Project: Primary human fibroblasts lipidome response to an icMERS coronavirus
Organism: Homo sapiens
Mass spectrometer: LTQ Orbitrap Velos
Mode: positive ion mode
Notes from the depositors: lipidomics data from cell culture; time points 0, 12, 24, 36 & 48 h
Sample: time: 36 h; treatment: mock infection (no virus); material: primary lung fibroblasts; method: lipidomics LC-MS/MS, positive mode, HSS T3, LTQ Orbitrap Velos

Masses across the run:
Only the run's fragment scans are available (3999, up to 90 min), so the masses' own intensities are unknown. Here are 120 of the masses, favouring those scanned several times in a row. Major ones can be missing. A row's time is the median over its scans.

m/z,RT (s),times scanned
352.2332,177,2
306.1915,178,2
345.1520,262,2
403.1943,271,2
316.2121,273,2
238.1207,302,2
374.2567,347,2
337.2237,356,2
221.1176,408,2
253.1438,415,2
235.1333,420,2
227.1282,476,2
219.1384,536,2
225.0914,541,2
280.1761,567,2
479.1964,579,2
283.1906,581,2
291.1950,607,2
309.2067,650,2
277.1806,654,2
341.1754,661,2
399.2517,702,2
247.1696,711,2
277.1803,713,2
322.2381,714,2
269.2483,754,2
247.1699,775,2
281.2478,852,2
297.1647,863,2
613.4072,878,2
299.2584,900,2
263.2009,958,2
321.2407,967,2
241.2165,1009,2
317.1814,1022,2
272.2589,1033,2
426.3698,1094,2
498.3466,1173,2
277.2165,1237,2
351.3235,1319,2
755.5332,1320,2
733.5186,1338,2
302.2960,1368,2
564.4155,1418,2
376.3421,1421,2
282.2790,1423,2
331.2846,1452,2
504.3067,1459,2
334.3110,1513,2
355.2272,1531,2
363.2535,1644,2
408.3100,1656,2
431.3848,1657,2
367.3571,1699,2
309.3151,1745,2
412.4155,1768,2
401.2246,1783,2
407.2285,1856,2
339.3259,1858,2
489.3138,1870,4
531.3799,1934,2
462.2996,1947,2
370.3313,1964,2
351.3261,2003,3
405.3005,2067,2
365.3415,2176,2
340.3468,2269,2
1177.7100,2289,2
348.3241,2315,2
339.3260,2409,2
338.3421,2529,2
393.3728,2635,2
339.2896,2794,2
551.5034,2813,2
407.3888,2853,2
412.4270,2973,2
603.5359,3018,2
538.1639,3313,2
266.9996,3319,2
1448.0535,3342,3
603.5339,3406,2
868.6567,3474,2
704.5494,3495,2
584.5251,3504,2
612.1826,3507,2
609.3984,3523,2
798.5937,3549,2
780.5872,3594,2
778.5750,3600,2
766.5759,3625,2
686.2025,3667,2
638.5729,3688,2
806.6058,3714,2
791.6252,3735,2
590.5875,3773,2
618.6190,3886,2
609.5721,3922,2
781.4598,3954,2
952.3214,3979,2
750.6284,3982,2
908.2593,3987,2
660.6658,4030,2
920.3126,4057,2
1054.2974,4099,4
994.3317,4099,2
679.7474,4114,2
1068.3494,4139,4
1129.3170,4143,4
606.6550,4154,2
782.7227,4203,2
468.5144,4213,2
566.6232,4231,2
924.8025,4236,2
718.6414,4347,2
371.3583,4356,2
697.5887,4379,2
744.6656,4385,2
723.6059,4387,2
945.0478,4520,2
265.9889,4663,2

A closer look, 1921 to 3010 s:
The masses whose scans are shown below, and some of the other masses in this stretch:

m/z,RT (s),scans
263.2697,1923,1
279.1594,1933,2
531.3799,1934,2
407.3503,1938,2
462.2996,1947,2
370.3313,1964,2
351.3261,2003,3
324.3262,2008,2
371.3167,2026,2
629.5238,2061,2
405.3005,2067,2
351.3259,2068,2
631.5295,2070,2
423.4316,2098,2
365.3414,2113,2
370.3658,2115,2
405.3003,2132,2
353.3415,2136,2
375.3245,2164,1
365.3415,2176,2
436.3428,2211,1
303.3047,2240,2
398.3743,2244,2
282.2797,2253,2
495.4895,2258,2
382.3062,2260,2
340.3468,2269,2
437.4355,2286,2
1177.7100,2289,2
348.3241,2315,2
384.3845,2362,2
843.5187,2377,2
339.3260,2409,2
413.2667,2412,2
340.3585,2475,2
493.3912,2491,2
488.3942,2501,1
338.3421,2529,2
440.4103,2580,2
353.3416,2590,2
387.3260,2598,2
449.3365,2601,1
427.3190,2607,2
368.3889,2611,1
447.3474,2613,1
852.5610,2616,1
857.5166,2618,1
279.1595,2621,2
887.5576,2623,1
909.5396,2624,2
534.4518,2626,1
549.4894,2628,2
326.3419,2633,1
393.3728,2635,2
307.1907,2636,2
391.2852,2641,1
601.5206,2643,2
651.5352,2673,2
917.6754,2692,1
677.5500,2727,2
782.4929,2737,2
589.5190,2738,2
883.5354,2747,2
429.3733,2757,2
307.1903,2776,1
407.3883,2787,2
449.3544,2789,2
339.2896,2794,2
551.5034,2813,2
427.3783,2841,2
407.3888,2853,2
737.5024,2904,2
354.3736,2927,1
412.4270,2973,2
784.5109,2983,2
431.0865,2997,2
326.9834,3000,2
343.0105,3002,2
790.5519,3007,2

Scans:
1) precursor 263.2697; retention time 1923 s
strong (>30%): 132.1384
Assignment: Ion formula C14H35N2O2+; adduct and structure open.
Fragment ions: 132.1384 = C7H18NO+

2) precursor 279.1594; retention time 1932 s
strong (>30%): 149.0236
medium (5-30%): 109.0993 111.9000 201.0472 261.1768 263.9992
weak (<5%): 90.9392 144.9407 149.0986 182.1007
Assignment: Ion C16H23O4+, likely [M+H]+ of C16H22O4; structure open. Class: Benzene and substituted derivatives. A better scan would help confirm this.
Structure candidates for C16H22O4 [M+H]+, most likely first: Octyl hydrogen phthalate, CCCCCCCCOC(=O)c1ccccc1C(=O)O (0.17); Diisobutyl phthalate, CC(C)COC(=O)c1ccccc1C(=O)OCC(C)C (0.04); Dibutyl phthalate, CCCCOC(=O)c1ccccc1C(=O)OCCCC (0.04); none of these (0.75)
Fragment ions: 149.0236 = C8H5O3+

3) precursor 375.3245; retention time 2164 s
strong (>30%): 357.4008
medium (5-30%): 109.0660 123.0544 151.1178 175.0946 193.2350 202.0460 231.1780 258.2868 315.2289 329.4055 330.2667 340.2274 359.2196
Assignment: Best ion formula, uncertain: C23H44NaO2+. Another ion of the same compound would help confirm this. Much of the strong signal is not assigned to this ion.

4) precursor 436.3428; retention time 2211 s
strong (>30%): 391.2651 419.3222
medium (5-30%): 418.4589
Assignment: Best ion formula, uncertain: C26H46NO4+. Much of the strong signal is not assigned to this ion.

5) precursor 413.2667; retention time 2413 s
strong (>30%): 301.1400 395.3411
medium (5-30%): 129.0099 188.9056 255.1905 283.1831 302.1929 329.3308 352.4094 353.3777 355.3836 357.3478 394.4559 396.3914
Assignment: Best ion formula, uncertain: C24H38NaO4+. Much of the strong signal is not assigned to this ion.

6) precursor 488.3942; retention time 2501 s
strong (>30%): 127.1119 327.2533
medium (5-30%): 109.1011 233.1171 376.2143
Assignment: Best ion formula, uncertain: C27H54NO6+.
Fragment ions: 109.1011 = C8H13+; 127.1119 = C8H15O+; 233.1171 = C14H17O3+; 327.2533 = C19H35O4+

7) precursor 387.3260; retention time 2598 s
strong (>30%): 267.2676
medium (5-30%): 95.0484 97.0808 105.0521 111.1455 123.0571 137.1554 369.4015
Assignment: Ion formula C26H43O2+; adduct and structure open. A better scan would help confirm this.
Structure candidates for C26H42O2 [M+H]+, most likely first: 2-phenylethenyl octadecanoate, CCCCCCCCCCCCCCCCCC(=O)OC=Cc1ccccc1 (0.35); 1-Phenyl-1,3-eicosanedione, CCCCCCCCCCCCCCCCCC(=O)CC(=O)c1ccccc1 (0.12); (4-ethenylphenyl) octadecanoate, C=Cc1ccc(OC(=O)CCCCCCCCCCCCCCCCC)cc1 (0.06); none of these (0.47)
Fragment ions: 95.0484 = C6H7O+; 267.2676 = C18H35O+

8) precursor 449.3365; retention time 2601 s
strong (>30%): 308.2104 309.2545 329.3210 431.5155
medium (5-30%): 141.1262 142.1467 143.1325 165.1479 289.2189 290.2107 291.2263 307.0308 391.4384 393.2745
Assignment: Best ion formula, uncertain: C26H45N2O4+. A better scan would help confirm this.
Fragment ions: 290.2107 = C18H28NO2+; 308.2104 = C17H28N2O3+•; 309.2545 = C18H33N2O2+; 329.3210 = C24H41+; 393.2745 = C22H37N2O4+ (loss of C4H8)

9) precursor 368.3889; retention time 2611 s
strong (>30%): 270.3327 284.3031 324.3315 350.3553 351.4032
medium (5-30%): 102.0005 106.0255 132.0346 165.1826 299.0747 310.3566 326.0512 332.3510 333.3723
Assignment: Best ion formula, uncertain: C24H50NO+. Much of the strong signal is not assigned to this ion.

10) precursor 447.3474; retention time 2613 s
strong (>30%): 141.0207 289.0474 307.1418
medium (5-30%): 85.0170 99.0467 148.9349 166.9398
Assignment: Best ion formula, uncertain: C28H47O4+. A better scan would help confirm this. Much of the strong signal is not assigned to this ion.

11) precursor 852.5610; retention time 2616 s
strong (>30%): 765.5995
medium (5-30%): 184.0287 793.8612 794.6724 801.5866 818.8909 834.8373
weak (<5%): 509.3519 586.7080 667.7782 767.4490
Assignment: Best ion formula, uncertain: C43H83NO13P+. Another ion of the same compound would help confirm this.

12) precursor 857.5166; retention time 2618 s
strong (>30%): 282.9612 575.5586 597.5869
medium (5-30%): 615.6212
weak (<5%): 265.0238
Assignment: Ion formula C43H79NaO13P+; adduct and structure open. A better scan would help confirm this.

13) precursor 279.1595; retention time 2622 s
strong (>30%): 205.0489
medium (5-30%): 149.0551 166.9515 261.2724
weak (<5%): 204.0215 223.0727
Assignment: Ion formula C16H23O4+; adduct and structure open. A better scan would help confirm this. Much of the strong signal is not assigned to this ion.

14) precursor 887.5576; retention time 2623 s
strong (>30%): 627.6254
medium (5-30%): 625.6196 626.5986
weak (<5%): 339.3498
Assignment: Best ion formula, uncertain: C47H82O13P+. The selected precursor is its M+2 isotope peak.

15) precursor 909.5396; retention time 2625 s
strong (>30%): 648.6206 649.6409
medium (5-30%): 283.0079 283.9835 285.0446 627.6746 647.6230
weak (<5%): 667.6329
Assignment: Best ion formula, uncertain: C47H81NaO13P+. The selected precursor is its M+2 isotope peak.

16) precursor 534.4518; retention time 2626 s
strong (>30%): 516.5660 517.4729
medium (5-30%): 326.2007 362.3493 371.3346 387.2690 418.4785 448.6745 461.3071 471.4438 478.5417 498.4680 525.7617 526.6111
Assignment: Best ion formula, uncertain: C33H60NO4+. A better scan would help confirm this. Much of the strong signal is not assigned to this ion.

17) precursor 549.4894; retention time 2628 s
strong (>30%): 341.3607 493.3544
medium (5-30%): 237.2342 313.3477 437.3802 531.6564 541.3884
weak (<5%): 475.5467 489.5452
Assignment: Best ion formula, uncertain: C35H65O4+. A better scan would help confirm this. Much of the strong signal is not assigned to this ion.

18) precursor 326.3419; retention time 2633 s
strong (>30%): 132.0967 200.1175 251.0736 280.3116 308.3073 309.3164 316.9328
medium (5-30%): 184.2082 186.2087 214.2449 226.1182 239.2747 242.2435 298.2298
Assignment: Best ion formula, uncertain: C21H44NO+.

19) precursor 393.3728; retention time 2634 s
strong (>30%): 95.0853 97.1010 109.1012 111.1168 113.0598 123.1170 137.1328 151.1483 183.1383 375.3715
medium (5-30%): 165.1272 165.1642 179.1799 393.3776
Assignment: Best ion formula, uncertain: C26H49O2+.
Fragment ions: 95.0853 = C7H11+; 97.1010 = C7H13+; 109.1012 = C8H13+; 111.1168 = C8H15+; 113.0598 = C6H9O2+; 123.1170 = C9H15+; 137.1328 = C10H17+; 151.1483 = C11H19+; 165.1272 = C11H17O+; 165.1642 = C12H21+; 179.1799 = C13H23+; 183.1383 = C11H19O2+; 393.3776 = precursor

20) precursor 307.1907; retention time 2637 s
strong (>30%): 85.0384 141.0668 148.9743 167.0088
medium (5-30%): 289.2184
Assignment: Best ion formula, uncertain: C18H27O4+. A better scan would help confirm this. Much of the strong signal is not assigned to this ion.

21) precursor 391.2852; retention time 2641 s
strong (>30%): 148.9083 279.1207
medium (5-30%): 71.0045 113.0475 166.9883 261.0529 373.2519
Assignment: Best ion formula, uncertain: C24H39O4+. A better scan would help confirm this. Much of the strong signal is not assigned to this ion.

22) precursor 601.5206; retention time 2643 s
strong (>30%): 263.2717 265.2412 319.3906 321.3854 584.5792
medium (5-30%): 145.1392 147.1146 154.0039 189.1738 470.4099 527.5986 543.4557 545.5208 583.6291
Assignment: Best ion formula, uncertain: C39H69O4+. A better scan would help confirm this. Much of the strong signal is not assigned to this ion.

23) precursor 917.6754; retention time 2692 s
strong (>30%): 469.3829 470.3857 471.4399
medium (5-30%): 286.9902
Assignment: Best ion formula, uncertain: C53H94N2O8P+.
Fragment ions: 470.3857 = C27H52NO5+; 471.4399 = C29H59O4+

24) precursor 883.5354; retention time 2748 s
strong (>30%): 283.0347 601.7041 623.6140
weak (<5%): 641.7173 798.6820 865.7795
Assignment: Ion C45H81NaO13P+, likely [M+Na]+ of C45H81O13P; structure open. Class: Glycerophospholipids. A better scan would help confirm this.
Fragment ions: 283.0347 = C10H13NaO6P+

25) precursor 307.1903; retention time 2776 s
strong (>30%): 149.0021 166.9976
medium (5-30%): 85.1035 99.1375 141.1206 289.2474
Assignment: Ion formula C18H27O4+; adduct and structure open. A better scan would help confirm this. Much of the strong signal is not assigned to this ion.

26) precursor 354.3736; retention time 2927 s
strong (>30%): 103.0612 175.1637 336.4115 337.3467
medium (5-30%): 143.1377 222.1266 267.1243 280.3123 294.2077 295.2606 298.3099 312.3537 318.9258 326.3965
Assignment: Precursor loses NH3 to 337.3467, C4H8 to 298.3099. No formula scored well. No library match.

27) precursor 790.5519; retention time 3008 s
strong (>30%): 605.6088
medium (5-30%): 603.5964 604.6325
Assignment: A weak lead: PS 36:2, C42H78NO10P, [M+H]+. The selected precursor is its M+2 isotope peak.

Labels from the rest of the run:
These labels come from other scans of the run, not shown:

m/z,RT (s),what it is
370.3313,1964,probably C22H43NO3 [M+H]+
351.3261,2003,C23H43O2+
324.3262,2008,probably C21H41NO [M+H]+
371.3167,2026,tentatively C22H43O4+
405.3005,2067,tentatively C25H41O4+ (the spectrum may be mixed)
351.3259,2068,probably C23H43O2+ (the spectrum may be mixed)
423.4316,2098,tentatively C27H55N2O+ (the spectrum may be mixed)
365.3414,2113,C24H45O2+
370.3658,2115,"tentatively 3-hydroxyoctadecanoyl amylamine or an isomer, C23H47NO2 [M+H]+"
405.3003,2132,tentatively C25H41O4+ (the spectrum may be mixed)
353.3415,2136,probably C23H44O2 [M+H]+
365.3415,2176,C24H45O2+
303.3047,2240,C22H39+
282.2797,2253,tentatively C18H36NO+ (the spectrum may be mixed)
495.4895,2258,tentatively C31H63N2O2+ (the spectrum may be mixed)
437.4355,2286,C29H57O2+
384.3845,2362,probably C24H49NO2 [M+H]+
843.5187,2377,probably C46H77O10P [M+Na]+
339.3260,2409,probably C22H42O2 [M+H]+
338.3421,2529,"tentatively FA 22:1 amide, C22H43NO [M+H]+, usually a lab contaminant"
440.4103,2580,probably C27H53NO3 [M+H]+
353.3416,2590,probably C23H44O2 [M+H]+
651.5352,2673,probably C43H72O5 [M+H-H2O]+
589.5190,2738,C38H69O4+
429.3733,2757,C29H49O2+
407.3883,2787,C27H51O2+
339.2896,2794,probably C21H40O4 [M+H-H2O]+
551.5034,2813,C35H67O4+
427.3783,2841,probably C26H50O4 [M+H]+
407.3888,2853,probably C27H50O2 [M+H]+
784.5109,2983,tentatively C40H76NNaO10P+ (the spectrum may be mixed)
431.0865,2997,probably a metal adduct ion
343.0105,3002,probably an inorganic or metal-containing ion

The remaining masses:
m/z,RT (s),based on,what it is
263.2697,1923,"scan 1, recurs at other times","C14H35N2O2+ (perhaps background, or a peak's tail)"
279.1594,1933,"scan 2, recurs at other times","probably C16H22O4 [M+H]+ (perhaps background, or a peak's tail)"
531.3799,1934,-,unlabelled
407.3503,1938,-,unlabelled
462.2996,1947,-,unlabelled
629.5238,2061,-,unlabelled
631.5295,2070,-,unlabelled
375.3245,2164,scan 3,tentatively C23H44NaO2+ (the spectrum may be mixed)
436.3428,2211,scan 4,tentatively C26H46NO4+ (the spectrum may be mixed)
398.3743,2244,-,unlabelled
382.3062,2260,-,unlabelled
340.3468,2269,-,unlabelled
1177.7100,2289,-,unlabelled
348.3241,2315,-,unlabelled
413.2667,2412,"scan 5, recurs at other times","tentatively C24H38NaO4+ (the spectrum may be mixed) (perhaps background, or a peak's tail)"
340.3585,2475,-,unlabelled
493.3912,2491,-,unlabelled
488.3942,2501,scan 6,tentatively C27H54NO6+
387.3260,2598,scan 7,probably C26H43O2+
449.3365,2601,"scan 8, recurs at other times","tentatively C26H45N2O4+ (perhaps background, or a peak's tail)"
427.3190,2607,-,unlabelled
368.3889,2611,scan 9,tentatively C24H50NO+ (the spectrum may be mixed)
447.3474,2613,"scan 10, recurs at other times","tentatively C28H47O4+ (the spectrum may be mixed) (perhaps background, or a peak's tail)"
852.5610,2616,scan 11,tentatively C43H83NO13P+
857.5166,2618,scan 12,probably C43H79NaO13P+
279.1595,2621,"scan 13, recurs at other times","probably C16H23O4+ (the spectrum may be mixed) (perhaps background, or a peak's tail)"
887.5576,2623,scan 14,perhaps an isotope peak of C47H82O13P+
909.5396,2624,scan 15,perhaps an isotope peak of C47H81NaO13P+
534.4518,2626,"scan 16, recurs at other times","tentatively C33H60NO4+ (the spectrum may be mixed) (perhaps background, or a peak's tail)"
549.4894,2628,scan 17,tentatively C35H65O4+ (the spectrum may be mixed)
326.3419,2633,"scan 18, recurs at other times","tentatively C21H44NO+ (perhaps background, or a peak's tail)"
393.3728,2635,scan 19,tentatively C26H49O2+
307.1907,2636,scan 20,tentatively C18H27O4+ (the spectrum may be mixed)
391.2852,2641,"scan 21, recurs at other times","tentatively C24H39O4+ (the spectrum may be mixed) (perhaps background, or a peak's tail)"
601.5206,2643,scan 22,tentatively C39H69O4+ (the spectrum may be mixed)
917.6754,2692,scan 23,tentatively C53H94N2O8P+
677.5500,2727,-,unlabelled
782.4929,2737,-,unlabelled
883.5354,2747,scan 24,probably C45H81O13P [M+Na]+
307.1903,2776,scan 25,probably C18H27O4+ (the spectrum may be mixed)
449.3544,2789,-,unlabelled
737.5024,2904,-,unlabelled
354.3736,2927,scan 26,unlabelled
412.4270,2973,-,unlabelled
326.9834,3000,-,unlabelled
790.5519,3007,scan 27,perhaps an isotope peak of C42H79NO10P+